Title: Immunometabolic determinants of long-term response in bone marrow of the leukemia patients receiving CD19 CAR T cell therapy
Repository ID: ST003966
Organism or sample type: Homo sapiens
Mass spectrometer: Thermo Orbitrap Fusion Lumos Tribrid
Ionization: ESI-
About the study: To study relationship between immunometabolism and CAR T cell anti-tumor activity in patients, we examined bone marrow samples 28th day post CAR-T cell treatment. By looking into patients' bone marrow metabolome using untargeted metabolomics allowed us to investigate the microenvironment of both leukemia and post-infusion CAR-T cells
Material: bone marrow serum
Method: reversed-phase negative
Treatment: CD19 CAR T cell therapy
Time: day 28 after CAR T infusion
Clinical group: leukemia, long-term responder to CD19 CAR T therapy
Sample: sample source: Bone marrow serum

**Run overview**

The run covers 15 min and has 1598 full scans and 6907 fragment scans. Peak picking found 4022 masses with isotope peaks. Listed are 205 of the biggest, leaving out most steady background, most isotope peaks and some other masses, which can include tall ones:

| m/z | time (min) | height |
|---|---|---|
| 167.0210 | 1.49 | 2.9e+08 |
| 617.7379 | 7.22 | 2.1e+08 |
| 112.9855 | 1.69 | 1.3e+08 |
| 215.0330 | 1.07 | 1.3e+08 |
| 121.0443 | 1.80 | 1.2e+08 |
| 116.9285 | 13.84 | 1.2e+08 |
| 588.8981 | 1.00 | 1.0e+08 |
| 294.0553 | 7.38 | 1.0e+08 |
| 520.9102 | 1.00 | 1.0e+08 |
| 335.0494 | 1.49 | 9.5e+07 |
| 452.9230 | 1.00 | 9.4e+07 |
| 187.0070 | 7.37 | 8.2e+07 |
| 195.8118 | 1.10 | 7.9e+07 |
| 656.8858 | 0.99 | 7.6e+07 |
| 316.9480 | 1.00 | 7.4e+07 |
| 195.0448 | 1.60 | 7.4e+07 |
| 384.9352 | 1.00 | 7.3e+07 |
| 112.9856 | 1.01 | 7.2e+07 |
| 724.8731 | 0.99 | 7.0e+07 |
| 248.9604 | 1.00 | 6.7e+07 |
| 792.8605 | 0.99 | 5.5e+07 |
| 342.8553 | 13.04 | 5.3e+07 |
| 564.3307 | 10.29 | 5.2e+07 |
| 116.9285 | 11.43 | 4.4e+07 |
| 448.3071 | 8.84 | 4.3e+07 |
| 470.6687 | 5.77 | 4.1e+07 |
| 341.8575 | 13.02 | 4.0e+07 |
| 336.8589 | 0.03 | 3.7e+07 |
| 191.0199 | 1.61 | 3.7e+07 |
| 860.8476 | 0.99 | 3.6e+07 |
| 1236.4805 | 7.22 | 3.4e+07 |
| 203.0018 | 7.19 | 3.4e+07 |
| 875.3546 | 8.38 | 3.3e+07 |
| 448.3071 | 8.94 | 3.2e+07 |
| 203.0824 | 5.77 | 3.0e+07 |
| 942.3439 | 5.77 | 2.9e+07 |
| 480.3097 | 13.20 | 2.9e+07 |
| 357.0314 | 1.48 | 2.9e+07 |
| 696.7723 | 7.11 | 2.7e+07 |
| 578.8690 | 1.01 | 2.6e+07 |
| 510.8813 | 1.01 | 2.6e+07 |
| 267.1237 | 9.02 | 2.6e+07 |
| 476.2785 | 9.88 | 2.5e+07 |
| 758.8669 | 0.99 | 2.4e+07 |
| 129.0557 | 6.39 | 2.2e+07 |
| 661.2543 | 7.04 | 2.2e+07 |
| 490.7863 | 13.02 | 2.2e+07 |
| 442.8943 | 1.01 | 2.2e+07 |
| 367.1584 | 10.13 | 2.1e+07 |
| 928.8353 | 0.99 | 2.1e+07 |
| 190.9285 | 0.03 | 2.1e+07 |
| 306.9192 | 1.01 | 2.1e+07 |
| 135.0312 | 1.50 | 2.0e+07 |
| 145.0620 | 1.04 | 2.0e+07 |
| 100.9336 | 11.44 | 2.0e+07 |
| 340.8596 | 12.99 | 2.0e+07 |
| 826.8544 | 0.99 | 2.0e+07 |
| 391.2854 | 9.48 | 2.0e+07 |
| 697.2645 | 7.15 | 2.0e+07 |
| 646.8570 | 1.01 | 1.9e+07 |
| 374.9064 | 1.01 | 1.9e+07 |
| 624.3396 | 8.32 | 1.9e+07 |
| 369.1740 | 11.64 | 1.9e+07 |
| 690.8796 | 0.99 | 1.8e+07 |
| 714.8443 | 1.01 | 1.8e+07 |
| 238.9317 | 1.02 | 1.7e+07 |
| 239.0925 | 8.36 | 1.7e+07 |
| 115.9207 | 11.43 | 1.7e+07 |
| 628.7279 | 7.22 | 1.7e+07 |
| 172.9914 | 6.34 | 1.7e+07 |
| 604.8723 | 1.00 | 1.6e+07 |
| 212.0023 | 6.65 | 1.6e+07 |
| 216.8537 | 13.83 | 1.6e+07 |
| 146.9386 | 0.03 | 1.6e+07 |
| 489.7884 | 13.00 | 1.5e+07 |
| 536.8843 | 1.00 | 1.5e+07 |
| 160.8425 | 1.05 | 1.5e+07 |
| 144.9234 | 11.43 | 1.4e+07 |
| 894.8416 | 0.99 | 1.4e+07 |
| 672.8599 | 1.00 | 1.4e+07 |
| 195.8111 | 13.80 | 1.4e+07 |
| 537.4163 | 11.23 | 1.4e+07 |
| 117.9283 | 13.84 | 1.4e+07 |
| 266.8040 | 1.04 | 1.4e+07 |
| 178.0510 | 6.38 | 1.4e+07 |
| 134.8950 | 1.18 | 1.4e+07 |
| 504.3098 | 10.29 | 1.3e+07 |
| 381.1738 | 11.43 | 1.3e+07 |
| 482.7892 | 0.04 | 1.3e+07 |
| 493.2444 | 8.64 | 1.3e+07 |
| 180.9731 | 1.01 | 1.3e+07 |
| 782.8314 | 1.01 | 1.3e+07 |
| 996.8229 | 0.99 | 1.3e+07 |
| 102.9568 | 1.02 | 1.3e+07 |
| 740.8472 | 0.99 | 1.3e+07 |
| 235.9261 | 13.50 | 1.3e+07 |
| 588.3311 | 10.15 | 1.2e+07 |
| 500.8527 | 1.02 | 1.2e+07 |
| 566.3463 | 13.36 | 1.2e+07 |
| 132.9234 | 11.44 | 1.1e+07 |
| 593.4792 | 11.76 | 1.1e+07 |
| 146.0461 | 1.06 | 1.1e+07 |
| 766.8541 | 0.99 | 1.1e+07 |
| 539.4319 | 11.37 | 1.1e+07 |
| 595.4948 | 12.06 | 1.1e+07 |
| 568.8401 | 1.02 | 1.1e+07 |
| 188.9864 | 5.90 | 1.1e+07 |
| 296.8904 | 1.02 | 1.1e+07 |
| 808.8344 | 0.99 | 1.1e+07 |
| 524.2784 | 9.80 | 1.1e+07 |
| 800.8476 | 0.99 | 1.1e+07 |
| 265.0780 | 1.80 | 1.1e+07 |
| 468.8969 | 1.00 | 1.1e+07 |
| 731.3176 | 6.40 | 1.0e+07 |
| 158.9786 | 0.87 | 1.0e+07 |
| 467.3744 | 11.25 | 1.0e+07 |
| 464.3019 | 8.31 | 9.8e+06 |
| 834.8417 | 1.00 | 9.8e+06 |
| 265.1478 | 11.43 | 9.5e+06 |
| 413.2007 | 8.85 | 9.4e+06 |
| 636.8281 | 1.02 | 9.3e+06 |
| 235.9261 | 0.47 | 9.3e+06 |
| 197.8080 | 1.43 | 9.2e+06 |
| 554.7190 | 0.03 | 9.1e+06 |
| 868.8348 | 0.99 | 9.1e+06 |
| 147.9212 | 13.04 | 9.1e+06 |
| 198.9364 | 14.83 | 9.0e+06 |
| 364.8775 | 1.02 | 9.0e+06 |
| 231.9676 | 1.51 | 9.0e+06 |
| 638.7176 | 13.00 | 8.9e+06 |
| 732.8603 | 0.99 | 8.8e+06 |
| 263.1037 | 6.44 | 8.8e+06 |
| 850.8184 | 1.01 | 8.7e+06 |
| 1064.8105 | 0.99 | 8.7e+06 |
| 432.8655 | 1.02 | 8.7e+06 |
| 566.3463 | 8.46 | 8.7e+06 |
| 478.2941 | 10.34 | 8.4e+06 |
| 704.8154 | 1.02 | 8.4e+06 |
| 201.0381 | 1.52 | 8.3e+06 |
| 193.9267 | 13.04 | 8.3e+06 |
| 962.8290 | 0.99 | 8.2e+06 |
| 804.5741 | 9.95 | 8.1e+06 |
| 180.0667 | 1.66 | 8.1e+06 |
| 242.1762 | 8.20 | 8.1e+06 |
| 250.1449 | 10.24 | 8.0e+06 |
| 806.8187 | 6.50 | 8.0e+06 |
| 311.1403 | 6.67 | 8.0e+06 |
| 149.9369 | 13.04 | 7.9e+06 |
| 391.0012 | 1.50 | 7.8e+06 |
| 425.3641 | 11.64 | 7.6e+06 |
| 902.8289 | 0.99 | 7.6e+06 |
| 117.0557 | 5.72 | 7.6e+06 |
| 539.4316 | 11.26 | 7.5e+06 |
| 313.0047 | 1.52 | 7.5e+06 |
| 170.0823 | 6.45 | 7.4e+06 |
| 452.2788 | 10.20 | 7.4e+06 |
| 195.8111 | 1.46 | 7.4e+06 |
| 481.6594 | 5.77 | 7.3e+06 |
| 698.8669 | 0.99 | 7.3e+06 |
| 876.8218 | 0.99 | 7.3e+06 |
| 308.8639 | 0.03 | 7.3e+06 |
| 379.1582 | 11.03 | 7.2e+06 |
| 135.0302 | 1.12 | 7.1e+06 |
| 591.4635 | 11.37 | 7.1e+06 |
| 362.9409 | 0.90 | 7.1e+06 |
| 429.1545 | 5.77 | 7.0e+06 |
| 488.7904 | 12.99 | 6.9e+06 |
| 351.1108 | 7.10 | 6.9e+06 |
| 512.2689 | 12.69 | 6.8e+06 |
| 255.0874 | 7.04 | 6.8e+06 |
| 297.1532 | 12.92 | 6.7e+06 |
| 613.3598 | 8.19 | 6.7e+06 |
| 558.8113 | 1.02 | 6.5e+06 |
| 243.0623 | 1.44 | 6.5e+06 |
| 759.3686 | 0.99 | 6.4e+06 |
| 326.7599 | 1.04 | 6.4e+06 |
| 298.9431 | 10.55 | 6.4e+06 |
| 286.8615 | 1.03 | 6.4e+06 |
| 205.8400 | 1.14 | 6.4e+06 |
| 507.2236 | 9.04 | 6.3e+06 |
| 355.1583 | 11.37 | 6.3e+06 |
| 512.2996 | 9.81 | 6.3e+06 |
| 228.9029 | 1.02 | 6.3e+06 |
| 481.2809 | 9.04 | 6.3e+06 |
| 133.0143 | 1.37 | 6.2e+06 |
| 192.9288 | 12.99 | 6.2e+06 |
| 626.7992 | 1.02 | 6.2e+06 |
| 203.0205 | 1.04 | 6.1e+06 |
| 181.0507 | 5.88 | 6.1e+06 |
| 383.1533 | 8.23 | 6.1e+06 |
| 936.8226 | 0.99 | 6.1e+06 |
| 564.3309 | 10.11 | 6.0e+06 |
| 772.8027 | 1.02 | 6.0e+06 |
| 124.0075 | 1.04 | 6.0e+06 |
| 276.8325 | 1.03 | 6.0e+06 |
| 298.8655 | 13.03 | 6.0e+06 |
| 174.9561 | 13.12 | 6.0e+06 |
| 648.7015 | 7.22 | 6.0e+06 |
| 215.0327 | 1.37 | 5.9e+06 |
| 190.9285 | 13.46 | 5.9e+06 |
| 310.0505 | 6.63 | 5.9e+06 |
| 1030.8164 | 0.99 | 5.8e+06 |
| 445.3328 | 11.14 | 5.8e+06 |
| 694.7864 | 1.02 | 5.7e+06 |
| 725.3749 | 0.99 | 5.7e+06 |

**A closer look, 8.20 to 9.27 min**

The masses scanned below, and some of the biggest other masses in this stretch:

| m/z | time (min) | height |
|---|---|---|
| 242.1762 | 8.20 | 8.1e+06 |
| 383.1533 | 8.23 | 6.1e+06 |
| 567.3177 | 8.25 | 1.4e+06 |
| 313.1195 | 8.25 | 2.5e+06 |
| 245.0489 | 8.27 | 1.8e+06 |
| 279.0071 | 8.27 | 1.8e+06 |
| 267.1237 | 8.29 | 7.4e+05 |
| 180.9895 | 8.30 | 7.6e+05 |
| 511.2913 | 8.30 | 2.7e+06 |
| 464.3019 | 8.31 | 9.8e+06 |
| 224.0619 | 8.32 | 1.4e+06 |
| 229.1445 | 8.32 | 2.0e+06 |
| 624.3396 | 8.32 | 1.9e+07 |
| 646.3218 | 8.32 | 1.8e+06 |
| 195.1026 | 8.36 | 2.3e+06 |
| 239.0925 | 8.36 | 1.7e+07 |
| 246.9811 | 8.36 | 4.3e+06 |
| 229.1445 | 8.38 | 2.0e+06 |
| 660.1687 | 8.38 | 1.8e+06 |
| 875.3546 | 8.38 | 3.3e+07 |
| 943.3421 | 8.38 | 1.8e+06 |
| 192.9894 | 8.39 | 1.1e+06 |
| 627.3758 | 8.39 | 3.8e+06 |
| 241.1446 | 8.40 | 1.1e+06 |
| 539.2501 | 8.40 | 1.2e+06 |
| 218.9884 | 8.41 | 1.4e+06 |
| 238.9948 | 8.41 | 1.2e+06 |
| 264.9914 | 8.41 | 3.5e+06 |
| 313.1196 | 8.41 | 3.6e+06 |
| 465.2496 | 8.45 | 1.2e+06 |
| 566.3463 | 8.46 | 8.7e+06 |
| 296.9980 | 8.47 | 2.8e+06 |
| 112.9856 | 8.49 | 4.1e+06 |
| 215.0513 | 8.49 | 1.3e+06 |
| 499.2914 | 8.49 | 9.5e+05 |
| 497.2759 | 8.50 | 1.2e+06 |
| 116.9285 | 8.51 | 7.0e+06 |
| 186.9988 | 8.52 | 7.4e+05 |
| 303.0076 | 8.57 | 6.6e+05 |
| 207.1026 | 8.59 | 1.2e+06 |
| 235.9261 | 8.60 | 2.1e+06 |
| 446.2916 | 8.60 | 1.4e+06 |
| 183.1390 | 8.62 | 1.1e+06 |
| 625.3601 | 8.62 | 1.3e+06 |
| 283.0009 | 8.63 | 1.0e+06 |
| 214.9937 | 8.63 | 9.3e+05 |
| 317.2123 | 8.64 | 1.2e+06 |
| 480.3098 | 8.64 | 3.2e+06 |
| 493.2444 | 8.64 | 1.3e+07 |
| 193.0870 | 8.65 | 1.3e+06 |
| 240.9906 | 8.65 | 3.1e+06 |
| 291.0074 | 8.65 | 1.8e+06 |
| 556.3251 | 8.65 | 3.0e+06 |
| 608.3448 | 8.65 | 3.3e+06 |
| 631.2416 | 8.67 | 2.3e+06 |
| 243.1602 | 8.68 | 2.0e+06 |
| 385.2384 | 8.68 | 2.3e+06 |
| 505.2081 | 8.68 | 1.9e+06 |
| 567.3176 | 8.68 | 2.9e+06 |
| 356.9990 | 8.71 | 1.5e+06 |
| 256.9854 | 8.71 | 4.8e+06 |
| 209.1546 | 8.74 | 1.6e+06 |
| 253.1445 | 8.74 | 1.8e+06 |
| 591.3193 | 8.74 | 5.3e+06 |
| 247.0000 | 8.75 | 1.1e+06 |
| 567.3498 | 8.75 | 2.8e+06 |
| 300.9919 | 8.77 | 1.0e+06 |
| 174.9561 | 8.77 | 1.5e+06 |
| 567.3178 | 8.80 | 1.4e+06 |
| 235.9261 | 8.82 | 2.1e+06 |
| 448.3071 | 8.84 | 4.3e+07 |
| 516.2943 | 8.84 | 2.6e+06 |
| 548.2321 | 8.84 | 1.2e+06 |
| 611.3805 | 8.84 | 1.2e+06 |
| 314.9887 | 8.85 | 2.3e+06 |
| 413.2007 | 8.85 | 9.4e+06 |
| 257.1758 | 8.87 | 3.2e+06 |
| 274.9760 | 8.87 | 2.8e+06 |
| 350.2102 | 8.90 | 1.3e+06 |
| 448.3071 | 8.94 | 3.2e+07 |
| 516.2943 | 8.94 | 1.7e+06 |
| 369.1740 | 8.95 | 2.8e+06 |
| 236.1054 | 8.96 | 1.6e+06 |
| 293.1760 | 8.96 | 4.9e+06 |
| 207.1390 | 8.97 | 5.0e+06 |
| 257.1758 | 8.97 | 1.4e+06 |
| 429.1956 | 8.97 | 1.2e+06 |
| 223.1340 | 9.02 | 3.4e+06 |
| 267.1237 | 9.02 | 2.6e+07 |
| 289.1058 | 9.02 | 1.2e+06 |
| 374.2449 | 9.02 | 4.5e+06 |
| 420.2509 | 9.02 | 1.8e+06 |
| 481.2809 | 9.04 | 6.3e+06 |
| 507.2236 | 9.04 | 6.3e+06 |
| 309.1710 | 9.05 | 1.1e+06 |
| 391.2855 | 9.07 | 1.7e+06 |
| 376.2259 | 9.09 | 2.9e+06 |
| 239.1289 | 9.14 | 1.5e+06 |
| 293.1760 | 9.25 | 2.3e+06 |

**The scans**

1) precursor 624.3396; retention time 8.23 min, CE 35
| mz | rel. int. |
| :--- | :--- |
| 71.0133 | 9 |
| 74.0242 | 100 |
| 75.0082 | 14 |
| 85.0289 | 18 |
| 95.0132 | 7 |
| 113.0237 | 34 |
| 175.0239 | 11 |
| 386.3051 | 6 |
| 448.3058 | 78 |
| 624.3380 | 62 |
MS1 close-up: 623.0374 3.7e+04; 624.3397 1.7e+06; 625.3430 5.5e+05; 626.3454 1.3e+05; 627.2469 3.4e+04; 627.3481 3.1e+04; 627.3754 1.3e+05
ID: Ion C32H50NO11-, likely [M-H]- of C32H51NO11; structure open. Estimated probability 0.99. Class: Steroids and steroid derivatives.
Ranked candidates for C32H51NO11 [M-H]-: Glycochenodeoxycholic acid 3-glucuronide, CC(CCC(=O)NCC(=O)O)C1CCC2C3C(O)CC4CC(OC5OC(C(=O)O)C(O)C(O)C5O)CCC4(C)C3CCC12C, p=0.18; CC(CCC(=O)NCC(=O)O)C1CCC2C3CCC4CC(OC5OC(C(=O)O)C(O)C(O)C5O)CCC4(C)C3CC(O)C12C (in silico), p=0.04; none of these, p=0.78
Assigned peaks: 71.0133 C3H3O2-; 74.0242 C2H4NO2-; 75.0082 C2H3O3-; 85.0289 C4H5O2-; 95.0132 C5H3O2-; 113.0237 C5H5O3-; 175.0239 C6H7O6-; 386.3051 C25H40NO2-; 624.3380 C32H50NO11- precursor

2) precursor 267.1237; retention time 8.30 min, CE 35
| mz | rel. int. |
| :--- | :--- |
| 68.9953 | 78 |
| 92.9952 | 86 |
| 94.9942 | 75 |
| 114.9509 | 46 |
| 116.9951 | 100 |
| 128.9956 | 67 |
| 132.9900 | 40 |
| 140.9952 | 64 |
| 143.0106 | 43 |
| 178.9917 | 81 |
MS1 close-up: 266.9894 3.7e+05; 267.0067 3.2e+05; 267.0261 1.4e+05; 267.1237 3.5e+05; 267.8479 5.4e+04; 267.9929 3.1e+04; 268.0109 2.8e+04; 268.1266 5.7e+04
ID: Ion formula probably C14H19O5-. Much of the strong signal is not assigned to this ion. The spectrum may be mixed.

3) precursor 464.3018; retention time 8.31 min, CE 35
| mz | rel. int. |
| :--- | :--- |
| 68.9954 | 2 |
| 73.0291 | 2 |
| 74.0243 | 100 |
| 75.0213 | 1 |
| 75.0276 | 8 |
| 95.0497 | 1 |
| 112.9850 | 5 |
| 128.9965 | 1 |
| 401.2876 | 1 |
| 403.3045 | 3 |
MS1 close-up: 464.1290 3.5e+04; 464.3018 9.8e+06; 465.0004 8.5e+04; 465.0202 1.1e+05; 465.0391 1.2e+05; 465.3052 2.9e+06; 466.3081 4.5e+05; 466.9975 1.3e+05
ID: Ion C26H42NO6-, likely [M-H]- of C26H43NO6; structure open. Estimated probability 0.98. Class: Steroids and steroid derivatives.
Ranked candidates for C26H43NO6 [M-H]-: glycohyocholic acid, CC(CCC(=O)NCC(=O)O)C1CCC2C3C(O)C(O)C4CC(O)CCC4(C)C3CCC12C, p=0.09; glycocholic acid, CC(CCC(=O)NCC(=O)O)C1CCC2C3C(O)CC4CC(O)CCC4(C)C3CC(O)C12C, p=0.06; CC(CCC(=O)NCC(=O)O)C1CCC2C3CC(O)C4CC(O)CCC4(C)C3CC(O)C12C, p=0.06; CC(CCC(=O)NCC(=O)O)C1CCC2C3(O)CCC4CC(O)CCC4(C)C3CC(O)C12C, p=0.05; none of these, p=0.74
Assigned peaks: 74.0243 C2H4NO2-

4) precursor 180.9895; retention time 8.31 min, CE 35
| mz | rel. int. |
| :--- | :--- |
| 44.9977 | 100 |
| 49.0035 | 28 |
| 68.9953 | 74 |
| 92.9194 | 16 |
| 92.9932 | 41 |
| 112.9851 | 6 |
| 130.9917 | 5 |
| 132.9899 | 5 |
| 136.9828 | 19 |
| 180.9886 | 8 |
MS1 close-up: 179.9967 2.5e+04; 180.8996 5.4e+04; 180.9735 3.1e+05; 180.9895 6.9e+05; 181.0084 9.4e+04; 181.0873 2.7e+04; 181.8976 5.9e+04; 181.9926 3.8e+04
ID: Composition C4F7-; not identified further. This ion alone may not settle the call. Much of the strong signal is not assigned to this ion.

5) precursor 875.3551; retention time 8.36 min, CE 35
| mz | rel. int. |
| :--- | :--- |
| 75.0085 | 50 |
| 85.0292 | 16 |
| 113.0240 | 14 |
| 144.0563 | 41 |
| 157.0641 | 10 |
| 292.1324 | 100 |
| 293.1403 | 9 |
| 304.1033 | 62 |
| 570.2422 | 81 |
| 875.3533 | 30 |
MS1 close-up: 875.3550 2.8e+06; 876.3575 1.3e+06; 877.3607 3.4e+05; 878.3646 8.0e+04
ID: Ion formula probably C43H49F2N8O10-. Estimated probability 0.61.
Assigned peaks: 75.0085 C2H3O3-; 85.0292 C4H5O2-; 293.1403 C14H18FN4O2-; 875.3533 C43H49F2N8O10- precursor

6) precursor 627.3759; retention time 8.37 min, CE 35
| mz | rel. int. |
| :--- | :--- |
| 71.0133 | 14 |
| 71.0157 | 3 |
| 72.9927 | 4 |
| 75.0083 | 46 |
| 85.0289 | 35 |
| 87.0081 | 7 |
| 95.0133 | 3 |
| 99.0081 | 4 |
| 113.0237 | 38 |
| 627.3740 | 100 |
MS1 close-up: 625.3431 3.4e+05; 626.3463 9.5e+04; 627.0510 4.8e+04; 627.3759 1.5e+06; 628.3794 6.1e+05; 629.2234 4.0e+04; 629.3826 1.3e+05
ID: Ion C33H55O11-, likely [M-H]- of C33H56O11; structure open. Estimated probability 0.88.
Assigned peaks: 71.0133 C3H3O2-; 72.9927 C2HO3-; 75.0083 C2H3O3-; 85.0289 C4H5O2-; 87.0081 C3H3O3-; 95.0133 C5H3O2-; 99.0081 C4H3O3-; 113.0237 C5H5O3-; 627.3740 C33H55O11- precursor

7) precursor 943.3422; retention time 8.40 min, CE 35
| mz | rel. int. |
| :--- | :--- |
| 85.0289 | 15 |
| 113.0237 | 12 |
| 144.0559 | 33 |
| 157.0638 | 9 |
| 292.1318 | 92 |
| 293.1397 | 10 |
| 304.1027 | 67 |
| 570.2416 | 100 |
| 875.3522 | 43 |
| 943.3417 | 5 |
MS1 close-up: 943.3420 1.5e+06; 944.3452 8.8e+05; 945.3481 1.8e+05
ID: Ion C44H50F2N8NaO12-, likely [M-H+HCOONa]- of C43H50F2N8O10; structure open. This ion alone may not settle the call. Estimated probability 0.71.
Assigned peaks: 85.0289 C4H5O2-; 144.0559 C8H6N3-; 875.3522 C43H49F2N8O10- (CHNaO2 lost); 943.3417 C44H50F2N8NaO12- precursor

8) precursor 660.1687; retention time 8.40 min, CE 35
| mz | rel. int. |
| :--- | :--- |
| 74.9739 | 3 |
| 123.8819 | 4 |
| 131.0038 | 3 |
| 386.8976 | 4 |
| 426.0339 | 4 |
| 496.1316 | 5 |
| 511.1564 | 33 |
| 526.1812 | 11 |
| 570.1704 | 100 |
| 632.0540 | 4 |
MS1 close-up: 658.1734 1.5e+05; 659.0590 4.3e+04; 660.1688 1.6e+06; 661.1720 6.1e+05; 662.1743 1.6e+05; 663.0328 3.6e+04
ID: Candidate ion formulas, none certain: C30H34N3O10S2- 0.10.

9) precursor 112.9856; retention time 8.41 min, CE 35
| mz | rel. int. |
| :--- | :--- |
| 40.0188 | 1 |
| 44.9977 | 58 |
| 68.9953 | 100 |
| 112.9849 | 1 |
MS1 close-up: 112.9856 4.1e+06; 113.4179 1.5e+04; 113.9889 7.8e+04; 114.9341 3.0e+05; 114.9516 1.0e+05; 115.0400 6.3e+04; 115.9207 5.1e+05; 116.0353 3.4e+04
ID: Likely Trifluoroacetic acid, O=C(O)C(F)(F)F (C2HF3O2, [M-H]-). Estimated probability 0.81.
Ranked candidates for C2HF3O2 [M-H]-: Trifluoroacetic acid, O=C(O)C(F)(F)F, p=0.81; none of these, p=0.19
Assigned peaks: 68.9953 CF3- (CO2 lost); 112.9849 C2F3O2- precursor

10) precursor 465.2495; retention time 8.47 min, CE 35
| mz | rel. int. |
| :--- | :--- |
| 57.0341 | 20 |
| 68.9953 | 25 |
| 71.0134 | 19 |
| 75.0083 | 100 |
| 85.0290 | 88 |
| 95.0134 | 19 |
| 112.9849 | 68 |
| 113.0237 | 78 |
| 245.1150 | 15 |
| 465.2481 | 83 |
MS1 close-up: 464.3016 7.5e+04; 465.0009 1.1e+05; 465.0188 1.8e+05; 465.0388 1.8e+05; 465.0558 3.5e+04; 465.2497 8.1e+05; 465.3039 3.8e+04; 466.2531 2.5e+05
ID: Tentatively Androsterone glucuronide, CC12CCC3C(CCC4CC(OC5OC(C(=O)O)C(O)C(O)C5O)CCC43C)C1CCC2=O or a related isomer (C25H38O8, [M-H]-). Estimated probability 0.58. Class: Steroids and steroid derivatives.
Ranked candidates for C25H38O8 [M-H]-: Androsterone glucuronide, CC12CCC3C(CCC4CC(OC5OC(C(=O)O)C(O)C(O)C5O)CCC43C)C1CCC2=O, p=0.44; 5alpha-dihydrotestosterone 17-O-(beta-glucuronate), CC12CCC(=O)CC1CCC1C2CCC2(C)C(OC3OC(C(=O)O)C(O)C(O)C3O)CCC12, p=0.11; none of these, p=0.45
Assigned peaks: 57.0341 C3H5O-; 71.0134 C3H3O2-; 75.0083 C2H3O3-; 85.0290 C4H5O2-; 95.0134 C5H3O2-; 113.0237 C5H5O3-; 465.2481 C25H37O8- precursor

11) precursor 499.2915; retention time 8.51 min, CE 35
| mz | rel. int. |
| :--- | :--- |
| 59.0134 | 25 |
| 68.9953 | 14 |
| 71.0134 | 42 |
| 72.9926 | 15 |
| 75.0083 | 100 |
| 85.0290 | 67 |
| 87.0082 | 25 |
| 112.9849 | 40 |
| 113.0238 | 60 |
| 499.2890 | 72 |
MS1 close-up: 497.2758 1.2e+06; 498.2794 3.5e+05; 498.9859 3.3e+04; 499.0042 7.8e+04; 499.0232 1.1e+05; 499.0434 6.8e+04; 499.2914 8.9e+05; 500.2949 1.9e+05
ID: Ion C26H43O9-, likely [M-H]- of C26H44O9; structure open. Estimated probability 0.85.
Assigned peaks: 59.0134 C2H3O2-; 71.0134 C3H3O2-; 72.9926 C2HO3-; 75.0083 C2H3O3-; 85.0290 C4H5O2-; 87.0082 C3H3O3-; 113.0238 C5H5O3-; 499.2890 C26H43O9- precursor

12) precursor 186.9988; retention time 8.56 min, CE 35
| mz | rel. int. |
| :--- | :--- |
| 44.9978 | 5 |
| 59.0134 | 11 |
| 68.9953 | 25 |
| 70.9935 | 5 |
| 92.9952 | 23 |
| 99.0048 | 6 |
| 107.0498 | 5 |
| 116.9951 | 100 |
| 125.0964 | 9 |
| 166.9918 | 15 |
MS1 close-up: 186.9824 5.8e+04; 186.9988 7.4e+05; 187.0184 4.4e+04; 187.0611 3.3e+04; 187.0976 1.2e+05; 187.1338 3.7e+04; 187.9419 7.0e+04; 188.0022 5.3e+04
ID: Ion formula probably C6HF6-. Estimated probability 0.56.
Assigned peaks: 68.9953 CF3-; 92.9952 C3F3- (C3HF3 lost); 99.0048 C5HF2- (CF4 lost); 116.9951 C5F3- (CHF3 lost); 166.9918 C6F5- (HF lost)

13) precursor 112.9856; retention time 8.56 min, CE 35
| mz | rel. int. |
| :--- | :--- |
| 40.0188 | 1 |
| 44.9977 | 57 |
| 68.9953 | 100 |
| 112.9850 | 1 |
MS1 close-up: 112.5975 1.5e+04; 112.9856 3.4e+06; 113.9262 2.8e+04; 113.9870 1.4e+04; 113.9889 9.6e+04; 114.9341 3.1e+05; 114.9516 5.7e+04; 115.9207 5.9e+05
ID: Likely Trifluoroacetic acid, O=C(O)C(F)(F)F (C2HF3O2, [M-H]-). Estimated probability 0.81.
Ranked candidates for C2HF3O2 [M-H]-: Trifluoroacetic acid, O=C(O)C(F)(F)F, p=0.81; none of these, p=0.19
Assigned peaks: 68.9953 CF3- (CO2 lost); 112.9850 C2F3O2- precursor

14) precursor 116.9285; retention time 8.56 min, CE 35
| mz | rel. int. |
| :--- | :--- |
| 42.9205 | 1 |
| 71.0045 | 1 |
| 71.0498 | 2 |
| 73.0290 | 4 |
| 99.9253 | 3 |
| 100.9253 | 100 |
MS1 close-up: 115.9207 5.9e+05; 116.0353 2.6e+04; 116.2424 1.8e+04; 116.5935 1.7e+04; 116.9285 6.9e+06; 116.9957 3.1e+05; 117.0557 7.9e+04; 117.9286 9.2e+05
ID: Likely inorganic or metal-containing ion. Estimated probability 0.80.

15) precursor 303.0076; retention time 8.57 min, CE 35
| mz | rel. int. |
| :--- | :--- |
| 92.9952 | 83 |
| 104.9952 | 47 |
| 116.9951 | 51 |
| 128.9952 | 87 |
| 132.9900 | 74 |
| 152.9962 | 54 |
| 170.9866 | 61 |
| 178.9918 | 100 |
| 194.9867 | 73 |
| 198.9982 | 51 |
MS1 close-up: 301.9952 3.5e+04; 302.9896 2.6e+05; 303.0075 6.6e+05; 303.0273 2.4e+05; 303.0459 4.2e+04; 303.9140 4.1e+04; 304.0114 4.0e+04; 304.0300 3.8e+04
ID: Not annotated.

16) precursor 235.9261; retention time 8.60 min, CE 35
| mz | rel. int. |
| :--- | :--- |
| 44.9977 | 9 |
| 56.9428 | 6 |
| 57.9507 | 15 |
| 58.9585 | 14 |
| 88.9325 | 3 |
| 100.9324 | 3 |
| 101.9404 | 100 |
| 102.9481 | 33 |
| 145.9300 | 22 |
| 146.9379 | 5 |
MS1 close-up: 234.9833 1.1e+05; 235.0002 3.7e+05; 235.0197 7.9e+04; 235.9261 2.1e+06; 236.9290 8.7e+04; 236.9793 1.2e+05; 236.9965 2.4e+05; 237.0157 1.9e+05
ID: Likely inorganic or metal-containing ion. Estimated probability 0.80.

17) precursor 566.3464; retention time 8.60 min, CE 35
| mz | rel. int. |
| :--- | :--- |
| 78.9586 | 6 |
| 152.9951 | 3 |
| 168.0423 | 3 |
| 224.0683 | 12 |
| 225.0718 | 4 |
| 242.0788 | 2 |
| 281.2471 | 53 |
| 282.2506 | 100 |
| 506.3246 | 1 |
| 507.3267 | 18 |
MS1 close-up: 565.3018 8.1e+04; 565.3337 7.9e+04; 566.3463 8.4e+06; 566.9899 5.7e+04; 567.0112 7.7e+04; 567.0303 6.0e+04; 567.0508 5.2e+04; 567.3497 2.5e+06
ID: Composition C27H53NO9P-; not identified further.

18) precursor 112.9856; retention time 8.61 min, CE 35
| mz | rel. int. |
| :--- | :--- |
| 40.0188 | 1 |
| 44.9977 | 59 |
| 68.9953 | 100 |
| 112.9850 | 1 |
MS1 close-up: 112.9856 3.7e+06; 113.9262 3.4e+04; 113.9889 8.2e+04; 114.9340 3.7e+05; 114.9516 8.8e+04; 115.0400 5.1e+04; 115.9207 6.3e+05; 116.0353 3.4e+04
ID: Likely Trifluoroacetic acid, O=C(O)C(F)(F)F (C2HF3O2, [M-H]-). Estimated probability 0.81. Class: Carboxylic acids and derivatives.
Ranked candidates for C2HF3O2 [M-H]-: Trifluoroacetic acid, O=C(O)C(F)(F)F, p=0.81; none of these, p=0.19
Assigned peaks: 68.9953 CF3- (CO2 lost); 112.9850 C2F3O2- precursor

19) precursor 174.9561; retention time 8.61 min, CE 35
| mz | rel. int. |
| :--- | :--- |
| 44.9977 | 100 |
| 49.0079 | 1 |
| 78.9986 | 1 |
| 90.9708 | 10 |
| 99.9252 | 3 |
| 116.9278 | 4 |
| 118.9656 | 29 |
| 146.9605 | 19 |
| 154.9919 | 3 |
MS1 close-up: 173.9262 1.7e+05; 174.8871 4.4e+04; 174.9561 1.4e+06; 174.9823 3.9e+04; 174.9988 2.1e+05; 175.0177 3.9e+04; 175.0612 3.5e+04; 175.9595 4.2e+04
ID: Likely inorganic or metal-containing ion. Estimated probability 0.80.

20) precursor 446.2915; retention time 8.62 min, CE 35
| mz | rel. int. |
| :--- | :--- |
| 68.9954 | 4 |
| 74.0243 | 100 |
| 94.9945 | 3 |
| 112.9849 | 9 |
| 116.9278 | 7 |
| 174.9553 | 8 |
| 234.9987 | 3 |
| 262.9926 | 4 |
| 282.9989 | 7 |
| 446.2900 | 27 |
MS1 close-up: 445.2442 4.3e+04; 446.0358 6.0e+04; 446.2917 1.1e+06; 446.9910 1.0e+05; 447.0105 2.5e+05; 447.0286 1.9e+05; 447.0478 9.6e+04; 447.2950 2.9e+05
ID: Ion C26H40NO5-, likely [M-H]- of C26H41NO5; structure open. Estimated probability 0.71. Class: Steroids and steroid derivatives.
Assigned peaks: 74.0243 C2H4NO2-; 446.2900 C26H40NO5- precursor

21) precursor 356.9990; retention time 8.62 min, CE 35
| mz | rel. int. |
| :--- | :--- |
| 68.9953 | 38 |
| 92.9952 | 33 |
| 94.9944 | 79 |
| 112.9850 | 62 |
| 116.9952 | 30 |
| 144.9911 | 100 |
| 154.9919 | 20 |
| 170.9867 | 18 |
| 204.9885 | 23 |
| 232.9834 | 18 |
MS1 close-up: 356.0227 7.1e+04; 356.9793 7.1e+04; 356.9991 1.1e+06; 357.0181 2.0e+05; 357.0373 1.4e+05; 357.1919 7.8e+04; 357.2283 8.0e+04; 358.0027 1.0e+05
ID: No confident match or formula.

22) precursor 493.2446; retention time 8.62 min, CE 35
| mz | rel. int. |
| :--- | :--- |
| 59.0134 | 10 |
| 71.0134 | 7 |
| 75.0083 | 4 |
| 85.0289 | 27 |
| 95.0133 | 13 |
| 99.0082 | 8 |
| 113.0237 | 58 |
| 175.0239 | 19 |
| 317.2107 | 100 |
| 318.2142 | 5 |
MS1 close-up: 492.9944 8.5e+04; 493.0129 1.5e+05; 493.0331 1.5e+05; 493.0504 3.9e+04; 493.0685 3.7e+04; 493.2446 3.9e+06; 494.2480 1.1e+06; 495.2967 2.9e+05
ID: Ion C26H37O9-, likely [M-H]- of C26H38O9; structure open. Estimated probability 0.89.
Assigned peaks: 59.0134 C2H3O2-; 71.0134 C3H3O2-; 75.0083 C2H3O3-; 85.0289 C4H5O2-; 95.0133 C5H3O2-; 99.0082 C4H3O3-; 113.0237 C5H5O3-; 175.0239 C6H7O6-; 317.2107 C20H29O3-

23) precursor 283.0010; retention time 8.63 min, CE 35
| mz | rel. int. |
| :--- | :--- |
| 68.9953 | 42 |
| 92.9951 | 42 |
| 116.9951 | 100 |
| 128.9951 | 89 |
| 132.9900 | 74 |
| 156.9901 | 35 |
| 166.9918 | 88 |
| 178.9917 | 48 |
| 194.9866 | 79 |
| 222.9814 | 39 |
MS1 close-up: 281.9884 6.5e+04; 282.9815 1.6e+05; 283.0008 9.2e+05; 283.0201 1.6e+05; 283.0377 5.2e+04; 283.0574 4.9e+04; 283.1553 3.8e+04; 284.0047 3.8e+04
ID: Unknown.

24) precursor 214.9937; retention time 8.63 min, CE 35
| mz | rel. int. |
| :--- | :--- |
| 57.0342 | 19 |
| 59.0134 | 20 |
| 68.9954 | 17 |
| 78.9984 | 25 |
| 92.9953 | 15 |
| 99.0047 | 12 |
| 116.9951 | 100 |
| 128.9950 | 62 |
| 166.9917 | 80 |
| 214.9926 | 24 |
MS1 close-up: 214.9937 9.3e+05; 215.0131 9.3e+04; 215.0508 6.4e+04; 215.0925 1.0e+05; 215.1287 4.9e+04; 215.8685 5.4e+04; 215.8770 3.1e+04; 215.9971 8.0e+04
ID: Ion formula probably C7HF6O-. Estimated probability 0.51.
Assigned peaks: 68.9954 CF3-; 92.9953 C3F3-; 99.0047 C5HF2-; 116.9951 C5F3- (C2HF3O lost); 166.9917 C6F5- (CHFO lost); 214.9926 C7HF6O- precursor

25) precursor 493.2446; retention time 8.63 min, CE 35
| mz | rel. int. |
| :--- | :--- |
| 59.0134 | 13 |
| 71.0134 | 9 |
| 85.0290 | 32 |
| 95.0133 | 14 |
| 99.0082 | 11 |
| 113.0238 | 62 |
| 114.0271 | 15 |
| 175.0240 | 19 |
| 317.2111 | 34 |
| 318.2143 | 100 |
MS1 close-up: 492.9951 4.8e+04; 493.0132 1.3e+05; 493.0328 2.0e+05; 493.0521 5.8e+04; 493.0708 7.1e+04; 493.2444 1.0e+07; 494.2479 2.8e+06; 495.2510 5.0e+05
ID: Ion C26H37O9-, likely [M-H]- of C26H38O9; structure open. Estimated probability 0.76.
Ranked candidates for C26H38O9 [M-H]-: Virescenoside Z10, C=CC1(C)CCC2=C(C1)C(=O)CC1C2(C)CCC(O)C1(C)COC1OC(C(=O)O)C(O)C(O)C1O, p=0.14; none of these, p=0.86
Assigned peaks: 59.0134 C2H3O2-; 71.0134 C3H3O2-; 85.0290 C4H5O2-; 95.0133 C5H3O2-; 99.0082 C4H3O3-; 113.0238 C5H5O3-; 175.0240 C6H7O6-; 317.2111 C20H29O3-

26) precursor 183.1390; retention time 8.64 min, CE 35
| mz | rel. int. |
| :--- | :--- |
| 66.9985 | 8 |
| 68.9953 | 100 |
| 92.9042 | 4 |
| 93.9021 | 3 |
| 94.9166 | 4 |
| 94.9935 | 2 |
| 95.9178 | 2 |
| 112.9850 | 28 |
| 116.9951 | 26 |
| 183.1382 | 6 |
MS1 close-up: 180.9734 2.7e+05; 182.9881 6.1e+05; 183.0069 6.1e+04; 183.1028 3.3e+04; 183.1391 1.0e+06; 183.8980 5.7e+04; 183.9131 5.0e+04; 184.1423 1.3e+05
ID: Ion formula probably C11H19O2-. Much of the strong signal is not assigned to this ion.

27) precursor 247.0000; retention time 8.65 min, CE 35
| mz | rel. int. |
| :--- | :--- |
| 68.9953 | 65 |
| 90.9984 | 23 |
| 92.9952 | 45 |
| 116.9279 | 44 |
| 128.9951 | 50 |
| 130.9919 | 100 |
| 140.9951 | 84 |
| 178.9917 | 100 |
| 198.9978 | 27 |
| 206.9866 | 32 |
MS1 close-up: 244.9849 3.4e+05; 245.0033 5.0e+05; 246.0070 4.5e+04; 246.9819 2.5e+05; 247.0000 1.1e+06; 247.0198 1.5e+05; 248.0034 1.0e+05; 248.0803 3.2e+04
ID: Ion C8H2F7O-, likely [M-H]- of C8H3F7O; structure open. Estimated probability 0.87.
Ranked candidates for C8H3F7O [M-H]-: 4-fluoro-3,5-bis(trifluoromethyl)phenol, Oc1cc(C(F)(F)F)c(F)c(C(F)(F)F)c1, p=0.10; 2-fluoro-3,5-bis(trifluoromethyl)phenol, Oc1cc(C(F)(F)F)cc(C(F)(F)F)c1F, p=0.08; 3-fluoro-4,5-bis(trifluoromethyl)phenol, Oc1cc(F)c(C(F)(F)F)c(C(F)(F)F)c1, p=0.07; 2-fluoro-3,4-bis(trifluoromethyl)phenol, Oc1ccc(C(F)(F)F)c(C(F)(F)F)c1F, p=0.04; 3-fluoro-2,5-bis(trifluoromethyl)phenol, Oc1cc(C(F)(F)F)cc(F)c1C(F)(F)F, p=0.04; none of these, p=0.67
Assigned peaks: 68.9953 CF3-; 92.9952 C3F3-

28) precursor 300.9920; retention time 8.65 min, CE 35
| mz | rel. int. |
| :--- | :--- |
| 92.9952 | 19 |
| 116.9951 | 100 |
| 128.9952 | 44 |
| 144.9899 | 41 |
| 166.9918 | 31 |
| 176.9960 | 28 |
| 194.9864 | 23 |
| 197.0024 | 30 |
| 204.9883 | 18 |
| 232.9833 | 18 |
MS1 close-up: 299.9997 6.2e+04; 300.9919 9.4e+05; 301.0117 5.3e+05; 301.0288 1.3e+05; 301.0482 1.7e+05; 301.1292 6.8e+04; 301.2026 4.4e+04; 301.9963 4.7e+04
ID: Not annotated. The spectrum may be mixed.

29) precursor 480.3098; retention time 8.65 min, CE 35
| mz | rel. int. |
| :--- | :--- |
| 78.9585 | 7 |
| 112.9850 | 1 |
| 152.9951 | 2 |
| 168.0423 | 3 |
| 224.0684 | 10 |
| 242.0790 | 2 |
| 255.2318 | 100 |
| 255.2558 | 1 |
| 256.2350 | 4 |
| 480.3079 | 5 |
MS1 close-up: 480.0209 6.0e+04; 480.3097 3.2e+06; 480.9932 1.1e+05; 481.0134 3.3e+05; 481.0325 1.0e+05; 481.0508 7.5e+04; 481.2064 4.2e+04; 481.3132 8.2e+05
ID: Ion C23H47NO7P-, likely [M-H]- of C23H48NO7P; structure open. Estimated probability 0.99.
Assigned peaks: 78.9585 O3P-; 224.0684 C7H15NO5P-; 255.2318 C16H31O2-; 480.3079 C23H47NO7P- precursor

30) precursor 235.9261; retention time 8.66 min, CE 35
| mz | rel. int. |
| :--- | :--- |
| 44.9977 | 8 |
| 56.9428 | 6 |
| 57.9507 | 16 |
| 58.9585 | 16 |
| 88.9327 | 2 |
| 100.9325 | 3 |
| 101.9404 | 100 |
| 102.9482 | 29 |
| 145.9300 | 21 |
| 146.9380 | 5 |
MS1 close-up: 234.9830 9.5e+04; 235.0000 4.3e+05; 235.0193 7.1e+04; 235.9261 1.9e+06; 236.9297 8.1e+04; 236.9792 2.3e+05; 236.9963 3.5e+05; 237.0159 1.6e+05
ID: Likely inorganic or metal-containing ion. Estimated probability 0.80.

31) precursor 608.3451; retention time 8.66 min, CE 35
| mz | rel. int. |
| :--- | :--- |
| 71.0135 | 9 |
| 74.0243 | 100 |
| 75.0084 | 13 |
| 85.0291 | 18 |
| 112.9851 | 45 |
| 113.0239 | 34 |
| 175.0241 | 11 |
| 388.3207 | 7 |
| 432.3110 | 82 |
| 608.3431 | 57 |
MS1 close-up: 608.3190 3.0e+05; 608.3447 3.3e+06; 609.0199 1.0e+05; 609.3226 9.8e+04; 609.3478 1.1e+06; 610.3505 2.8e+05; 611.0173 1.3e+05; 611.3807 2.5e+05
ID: Ion C32H50NO10-, likely [M-H]- of C32H51NO10; structure open. Estimated probability 0.88. Class: Steroids and steroid derivatives.
Ranked candidates for C32H51NO10 [M-H]-: CC(CCC(=O)NCC(=O)O)C1CCC2C3CCC4CC(OC5OC(C(=O)O)C(O)C(O)C5O)CCC4(C)C3CCC12C, p=0.13; none of these, p=0.87
Assigned peaks: 71.0135 C3H3O2-; 74.0243 C2H4NO2-; 75.0084 C2H3O3-; 85.0291 C4H5O2-; 113.0239 C5H5O3-; 175.0241 C6H7O6-; 388.3207 C25H42NO2-; 608.3431 C32H50NO10- precursor

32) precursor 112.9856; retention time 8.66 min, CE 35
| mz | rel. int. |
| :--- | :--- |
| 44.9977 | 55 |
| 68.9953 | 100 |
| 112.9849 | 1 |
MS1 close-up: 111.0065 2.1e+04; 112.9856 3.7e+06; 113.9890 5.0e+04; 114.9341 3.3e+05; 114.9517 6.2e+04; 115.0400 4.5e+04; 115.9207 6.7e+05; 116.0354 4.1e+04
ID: Likely Trifluoroacetic acid, O=C(O)C(F)(F)F (C2HF3O2, [M-H]-). Estimated probability 0.81. Class: Carboxylic acids and derivatives.
Ranked candidates for C2HF3O2 [M-H]-: Trifluoroacetic acid, O=C(O)C(F)(F)F, p=0.81; none of these, p=0.19
Assigned peaks: 68.9953 CF3- (CO2 lost); 112.9849 C2F3O2- precursor

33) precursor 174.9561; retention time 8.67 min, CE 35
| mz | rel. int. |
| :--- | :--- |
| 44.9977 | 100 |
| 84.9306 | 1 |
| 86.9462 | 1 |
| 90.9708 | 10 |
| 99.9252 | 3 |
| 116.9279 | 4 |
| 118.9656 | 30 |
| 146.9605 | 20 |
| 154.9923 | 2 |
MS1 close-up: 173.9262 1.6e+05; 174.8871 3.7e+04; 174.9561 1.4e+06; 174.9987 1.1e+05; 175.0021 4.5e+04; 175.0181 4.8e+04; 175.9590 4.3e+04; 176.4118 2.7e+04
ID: Likely inorganic or metal-containing ion. Estimated probability 0.80.

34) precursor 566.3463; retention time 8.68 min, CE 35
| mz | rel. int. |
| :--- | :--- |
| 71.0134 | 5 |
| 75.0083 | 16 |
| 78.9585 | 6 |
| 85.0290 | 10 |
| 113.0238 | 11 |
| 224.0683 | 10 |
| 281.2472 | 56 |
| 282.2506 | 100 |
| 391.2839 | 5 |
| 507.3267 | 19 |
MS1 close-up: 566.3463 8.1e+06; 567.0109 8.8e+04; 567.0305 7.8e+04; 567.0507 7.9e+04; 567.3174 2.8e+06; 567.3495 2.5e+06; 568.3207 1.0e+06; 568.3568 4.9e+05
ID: Composition C27H53NO9P-; not identified further.

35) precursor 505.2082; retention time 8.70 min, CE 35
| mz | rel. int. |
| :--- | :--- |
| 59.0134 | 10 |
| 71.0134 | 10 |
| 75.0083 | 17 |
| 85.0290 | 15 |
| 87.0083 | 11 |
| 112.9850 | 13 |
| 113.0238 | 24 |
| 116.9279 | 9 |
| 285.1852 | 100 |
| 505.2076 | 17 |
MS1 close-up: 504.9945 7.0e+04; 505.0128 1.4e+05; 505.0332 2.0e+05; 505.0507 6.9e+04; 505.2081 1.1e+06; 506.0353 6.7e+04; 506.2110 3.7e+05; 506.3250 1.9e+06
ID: Ion C26H33O10-, likely [M-H]- of C26H34O10; structure open. Estimated probability 0.88.
Assigned peaks: 59.0134 C2H3O2-; 71.0134 C3H3O2-; 75.0083 C2H3O3-; 85.0290 C4H5O2-; 87.0083 C3H3O3-; 113.0238 C5H5O3-; 285.1852 C19H25O2-; 505.2076 C26H33O10- precursor

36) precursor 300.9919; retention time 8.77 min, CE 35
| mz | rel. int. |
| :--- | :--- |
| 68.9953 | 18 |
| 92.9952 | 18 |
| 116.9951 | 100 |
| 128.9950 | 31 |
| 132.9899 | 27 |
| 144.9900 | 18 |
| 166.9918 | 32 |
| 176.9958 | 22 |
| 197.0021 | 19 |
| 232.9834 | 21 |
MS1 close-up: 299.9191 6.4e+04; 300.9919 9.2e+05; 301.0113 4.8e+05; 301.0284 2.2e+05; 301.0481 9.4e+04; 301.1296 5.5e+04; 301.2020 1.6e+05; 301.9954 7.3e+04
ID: Unassigned. The spectrum may be mixed.

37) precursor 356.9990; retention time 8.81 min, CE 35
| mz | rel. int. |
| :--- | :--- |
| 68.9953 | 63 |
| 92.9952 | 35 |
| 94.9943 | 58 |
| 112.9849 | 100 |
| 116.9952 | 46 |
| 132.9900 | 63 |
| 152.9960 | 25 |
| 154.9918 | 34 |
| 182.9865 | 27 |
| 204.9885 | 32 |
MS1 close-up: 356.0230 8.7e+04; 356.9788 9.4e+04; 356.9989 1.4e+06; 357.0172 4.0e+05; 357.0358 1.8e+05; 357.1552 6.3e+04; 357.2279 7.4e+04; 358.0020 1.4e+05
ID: Unknown.

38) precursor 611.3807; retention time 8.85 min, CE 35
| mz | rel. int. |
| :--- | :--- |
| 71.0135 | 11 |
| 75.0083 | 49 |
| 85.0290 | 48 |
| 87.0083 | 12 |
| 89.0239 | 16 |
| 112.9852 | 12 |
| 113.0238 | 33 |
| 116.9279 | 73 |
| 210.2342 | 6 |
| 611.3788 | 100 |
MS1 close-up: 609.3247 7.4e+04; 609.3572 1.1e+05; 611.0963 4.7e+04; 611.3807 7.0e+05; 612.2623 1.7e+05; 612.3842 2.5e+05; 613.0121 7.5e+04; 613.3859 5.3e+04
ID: Ion C33H55O10-, likely [M-H]- of C33H56O10; structure open. Estimated probability 0.93.
Ranked candidates for C33H56O10 [M-H]-: cholestane-3,7,12,25-tetrol-3-glucuronide, CC(CCCC(C)(C)O)C1CCC2C3C(O)CC4CC(OC5OC(C(=O)O)C(O)C(O)C5O)CCC4(C)C3CC(O)C12C, p=0.16; none of these, p=0.84
Assigned peaks: 71.0135 C3H3O2-; 75.0083 C2H3O3-; 85.0290 C4H5O2-; 87.0083 C3H3O3-; 89.0239 C3H5O3-; 113.0238 C5H5O3-; 611.3788 C33H55O10- precursor

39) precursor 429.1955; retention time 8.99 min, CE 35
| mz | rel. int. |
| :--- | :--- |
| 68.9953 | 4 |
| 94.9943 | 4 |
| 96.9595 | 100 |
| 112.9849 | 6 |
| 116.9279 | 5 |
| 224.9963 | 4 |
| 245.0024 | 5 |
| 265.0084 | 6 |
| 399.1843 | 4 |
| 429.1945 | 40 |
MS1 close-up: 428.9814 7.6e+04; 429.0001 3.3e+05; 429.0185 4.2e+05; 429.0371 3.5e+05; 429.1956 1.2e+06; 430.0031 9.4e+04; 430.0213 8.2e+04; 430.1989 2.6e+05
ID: Ion C21H33O7S-, likely [M-H]- of C21H34O7S; structure open. Estimated probability 0.81. The spectrum may be mixed.
Ranked candidates for C21H34O7S [M-H]-: ptilosteroid C, C=CC1CC(O)C2C3CCC4C(O)C(O)C(OS(=O)(=O)O)CC4(C)C3CCC12C, p=0.19; Ptilosteroid B, C=CC1C(O)CC2C3CCC4C(O)C(O)C(OS(=O)(=O)O)CC4(C)C3CCC12C, p=0.14; CC12CCC(OS(=O)(=O)O)CC1CCC1C2CCC2(C)C1CCC2(O)C(=O)CO, p=0.06; none of these, p=0.61
Assigned peaks: 96.9595 HO4S-; 429.1945 C21H33O7S- precursor

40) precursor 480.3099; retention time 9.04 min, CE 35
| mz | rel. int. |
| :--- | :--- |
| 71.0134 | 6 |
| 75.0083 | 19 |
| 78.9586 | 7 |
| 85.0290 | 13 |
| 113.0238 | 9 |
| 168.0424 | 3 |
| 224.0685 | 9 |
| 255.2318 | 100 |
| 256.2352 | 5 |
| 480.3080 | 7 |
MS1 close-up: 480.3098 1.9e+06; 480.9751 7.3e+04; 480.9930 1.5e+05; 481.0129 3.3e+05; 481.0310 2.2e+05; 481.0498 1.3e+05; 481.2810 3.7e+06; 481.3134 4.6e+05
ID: Ion C23H47NO7P-, likely [M-H]- of C23H48NO7P; structure open. Estimated probability 0.95. Class: Glycerophospholipids.
Assigned peaks: 71.0134 C3H3O2-; 75.0083 C2H3O3-; 78.9586 O3P-; 85.0290 C4H5O2-; 113.0238 C5H5O3-; 224.0685 C7H15NO5P-; 255.2318 C16H31O2-; 480.3080 C23H47NO7P- precursor

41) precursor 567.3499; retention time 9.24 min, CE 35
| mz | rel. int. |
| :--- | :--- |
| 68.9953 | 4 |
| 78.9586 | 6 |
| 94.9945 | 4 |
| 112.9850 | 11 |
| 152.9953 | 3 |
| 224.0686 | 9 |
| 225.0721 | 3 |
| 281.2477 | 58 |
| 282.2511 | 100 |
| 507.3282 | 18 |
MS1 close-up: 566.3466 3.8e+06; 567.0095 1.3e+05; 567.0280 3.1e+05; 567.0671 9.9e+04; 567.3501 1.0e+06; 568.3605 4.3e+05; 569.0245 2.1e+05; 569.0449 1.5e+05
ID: Composition C27H53NO9P-; not identified further. What was isolated is the M+1 isotope of that ion.

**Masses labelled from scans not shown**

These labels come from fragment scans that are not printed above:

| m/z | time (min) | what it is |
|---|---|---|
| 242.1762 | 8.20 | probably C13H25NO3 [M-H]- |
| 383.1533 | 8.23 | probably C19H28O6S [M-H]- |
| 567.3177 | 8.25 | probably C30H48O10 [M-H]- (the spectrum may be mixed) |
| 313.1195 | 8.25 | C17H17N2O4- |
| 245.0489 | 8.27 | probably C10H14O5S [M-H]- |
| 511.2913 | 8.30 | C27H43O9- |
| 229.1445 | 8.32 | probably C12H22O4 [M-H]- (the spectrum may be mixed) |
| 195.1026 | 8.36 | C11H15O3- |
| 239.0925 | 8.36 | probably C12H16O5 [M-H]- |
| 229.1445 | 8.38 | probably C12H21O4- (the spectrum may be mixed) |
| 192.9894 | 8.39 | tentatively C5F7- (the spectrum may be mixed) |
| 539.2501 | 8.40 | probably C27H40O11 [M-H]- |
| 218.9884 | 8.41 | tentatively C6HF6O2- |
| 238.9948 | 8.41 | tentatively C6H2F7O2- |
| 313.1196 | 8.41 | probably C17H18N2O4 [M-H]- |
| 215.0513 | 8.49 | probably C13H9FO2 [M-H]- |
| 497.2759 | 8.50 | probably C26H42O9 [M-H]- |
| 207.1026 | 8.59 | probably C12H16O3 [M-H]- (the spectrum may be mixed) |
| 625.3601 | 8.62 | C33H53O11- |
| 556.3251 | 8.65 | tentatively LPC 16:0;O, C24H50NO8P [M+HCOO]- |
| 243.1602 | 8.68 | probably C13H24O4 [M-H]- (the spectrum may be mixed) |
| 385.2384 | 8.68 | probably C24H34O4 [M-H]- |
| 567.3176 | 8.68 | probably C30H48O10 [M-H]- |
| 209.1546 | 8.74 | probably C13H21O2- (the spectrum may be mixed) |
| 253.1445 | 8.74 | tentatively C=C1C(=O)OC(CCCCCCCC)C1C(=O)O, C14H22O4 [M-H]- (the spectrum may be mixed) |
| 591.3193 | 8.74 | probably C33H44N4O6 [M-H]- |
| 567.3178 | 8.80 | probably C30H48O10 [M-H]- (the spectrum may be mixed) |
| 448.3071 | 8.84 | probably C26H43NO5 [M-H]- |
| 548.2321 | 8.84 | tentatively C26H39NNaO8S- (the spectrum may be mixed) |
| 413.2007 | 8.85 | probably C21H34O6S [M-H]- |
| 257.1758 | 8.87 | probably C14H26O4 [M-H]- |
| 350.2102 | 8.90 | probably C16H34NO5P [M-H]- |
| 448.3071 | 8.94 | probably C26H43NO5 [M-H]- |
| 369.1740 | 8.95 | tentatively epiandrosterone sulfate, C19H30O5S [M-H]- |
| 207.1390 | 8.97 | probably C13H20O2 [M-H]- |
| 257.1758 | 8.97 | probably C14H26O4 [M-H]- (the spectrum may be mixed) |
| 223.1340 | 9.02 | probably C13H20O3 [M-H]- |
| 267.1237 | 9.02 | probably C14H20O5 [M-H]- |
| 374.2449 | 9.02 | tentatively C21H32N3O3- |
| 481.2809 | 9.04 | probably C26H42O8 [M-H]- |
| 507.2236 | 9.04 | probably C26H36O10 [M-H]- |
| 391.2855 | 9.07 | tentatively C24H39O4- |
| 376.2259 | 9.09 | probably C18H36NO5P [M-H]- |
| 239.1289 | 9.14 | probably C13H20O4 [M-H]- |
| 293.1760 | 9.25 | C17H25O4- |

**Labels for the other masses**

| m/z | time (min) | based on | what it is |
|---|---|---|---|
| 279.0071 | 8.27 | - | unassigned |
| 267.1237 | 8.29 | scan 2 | tentatively C14H19O5- (the spectrum may be mixed) |
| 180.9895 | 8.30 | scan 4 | probably C4F7- (the spectrum may be mixed) |
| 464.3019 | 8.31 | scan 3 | probably C26H43NO6 [M-H]- |
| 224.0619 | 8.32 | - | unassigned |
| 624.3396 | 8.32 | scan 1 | probably C32H51NO11 [M-H]- |
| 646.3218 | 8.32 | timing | probably [M+Na-2H]- of the molecule that gives 624.3396 (C32H51NO11) |
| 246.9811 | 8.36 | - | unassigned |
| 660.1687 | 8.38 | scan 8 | unassigned |
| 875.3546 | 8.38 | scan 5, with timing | probably [M-H]- of the molecule that gives 943.3421 (C43H50F2N8O10) |
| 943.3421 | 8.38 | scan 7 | probably C43H50F2N8O10 [M-H+HCOONa]- |
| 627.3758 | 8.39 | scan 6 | probably C33H56O11 [M-H]- |
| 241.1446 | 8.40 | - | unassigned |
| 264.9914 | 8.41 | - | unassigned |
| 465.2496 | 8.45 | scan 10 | tentatively Androsterone glucuronide or an isomer, C25H38O8 [M-H]- |
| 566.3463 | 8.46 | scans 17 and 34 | probably C27H53NO9P- |
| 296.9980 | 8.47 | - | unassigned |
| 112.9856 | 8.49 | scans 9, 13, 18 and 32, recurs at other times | likely Trifluoroacetic acid, C2HF3O2 [M-H]-, usually a lab contaminant (perhaps background, or a peak's tail) |
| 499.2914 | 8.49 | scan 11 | probably C26H44O9 [M-H]- |
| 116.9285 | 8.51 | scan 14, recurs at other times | probably an inorganic or metal-containing ion (perhaps background, or a peak's tail) |
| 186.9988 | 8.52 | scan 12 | tentatively C6HF6- |
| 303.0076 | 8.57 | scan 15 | unassigned |
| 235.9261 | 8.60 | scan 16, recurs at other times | probably an inorganic or metal-containing ion (perhaps background, or a peak's tail) |
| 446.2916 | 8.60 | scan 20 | probably C26H41NO5 [M-H]- |
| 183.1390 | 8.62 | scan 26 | tentatively C11H19O2- (the spectrum may be mixed) |
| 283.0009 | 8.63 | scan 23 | unassigned |
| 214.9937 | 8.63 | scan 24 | tentatively C7HF6O- |
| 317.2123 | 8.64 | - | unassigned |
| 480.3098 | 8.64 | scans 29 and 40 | probably C23H48NO7P [M-H]- |
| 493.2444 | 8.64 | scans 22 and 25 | probably C26H38O9 [M-H]- |
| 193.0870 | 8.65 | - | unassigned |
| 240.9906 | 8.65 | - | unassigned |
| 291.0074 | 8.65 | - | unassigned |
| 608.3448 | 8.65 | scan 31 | probably C32H51NO10 [M-H]- |
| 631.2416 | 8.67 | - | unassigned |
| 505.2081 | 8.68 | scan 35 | probably C26H34O10 [M-H]- |
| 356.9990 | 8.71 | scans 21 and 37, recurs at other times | unassigned (perhaps background, or a peak's tail) |
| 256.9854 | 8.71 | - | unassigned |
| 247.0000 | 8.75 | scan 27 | probably C8H3F7O [M-H]- |
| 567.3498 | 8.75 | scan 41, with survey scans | probably an isotope peak of 566.3463 |
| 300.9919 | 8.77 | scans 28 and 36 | unassigned |
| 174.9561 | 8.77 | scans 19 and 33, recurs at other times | probably an inorganic or metal-containing ion (perhaps background, or a peak's tail) |
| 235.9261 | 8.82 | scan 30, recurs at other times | probably an inorganic or metal-containing ion (perhaps background, or a peak's tail) |
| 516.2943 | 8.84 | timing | probably [M-H+HCOONa]- of the molecule that gives 448.3071 (C26H43NO5) |
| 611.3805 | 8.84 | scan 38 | probably C33H56O10 [M-H]- |
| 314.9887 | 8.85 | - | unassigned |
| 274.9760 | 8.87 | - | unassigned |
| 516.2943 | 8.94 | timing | probably [M-H+HCOONa]- of the molecule that gives 448.3071 (C26H43NO5) |
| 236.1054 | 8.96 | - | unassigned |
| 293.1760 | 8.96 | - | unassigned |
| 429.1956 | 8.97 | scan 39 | probably C21H34O7S [M-H]- (the spectrum may be mixed) |
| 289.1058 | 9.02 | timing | probably [M+Na-2H]- of the molecule that gives 267.1237 (C14H20O5) |
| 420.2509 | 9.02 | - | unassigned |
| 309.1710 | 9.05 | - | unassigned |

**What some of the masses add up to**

- At 8.32 min, 2 masses probably come from one molecule, C32H51NO11: 624.3396 [M-H]- and 646.3218 [M+Na-2H]-.
- At 8.38 min, 2 masses probably come from one molecule, C43H50F2N8O10: 943.3421 [M-H+HCOONa]- and 875.3546 [M-H]-.
- At 8.84 min, 2 masses probably come from one molecule, C26H43NO5: 448.3071 [M-H]- and 516.2943 [M-H+HCOONa]-.
- At 8.94 min, 2 masses probably come from one molecule, C26H43NO5: 448.3071 [M-H]- and 516.2943 [M-H+HCOONa]-.
- At 9.02 min, 2 masses probably come from one molecule, C14H20O5: 267.1237 [M-H]- and 289.1058 [M+Na-2H]-.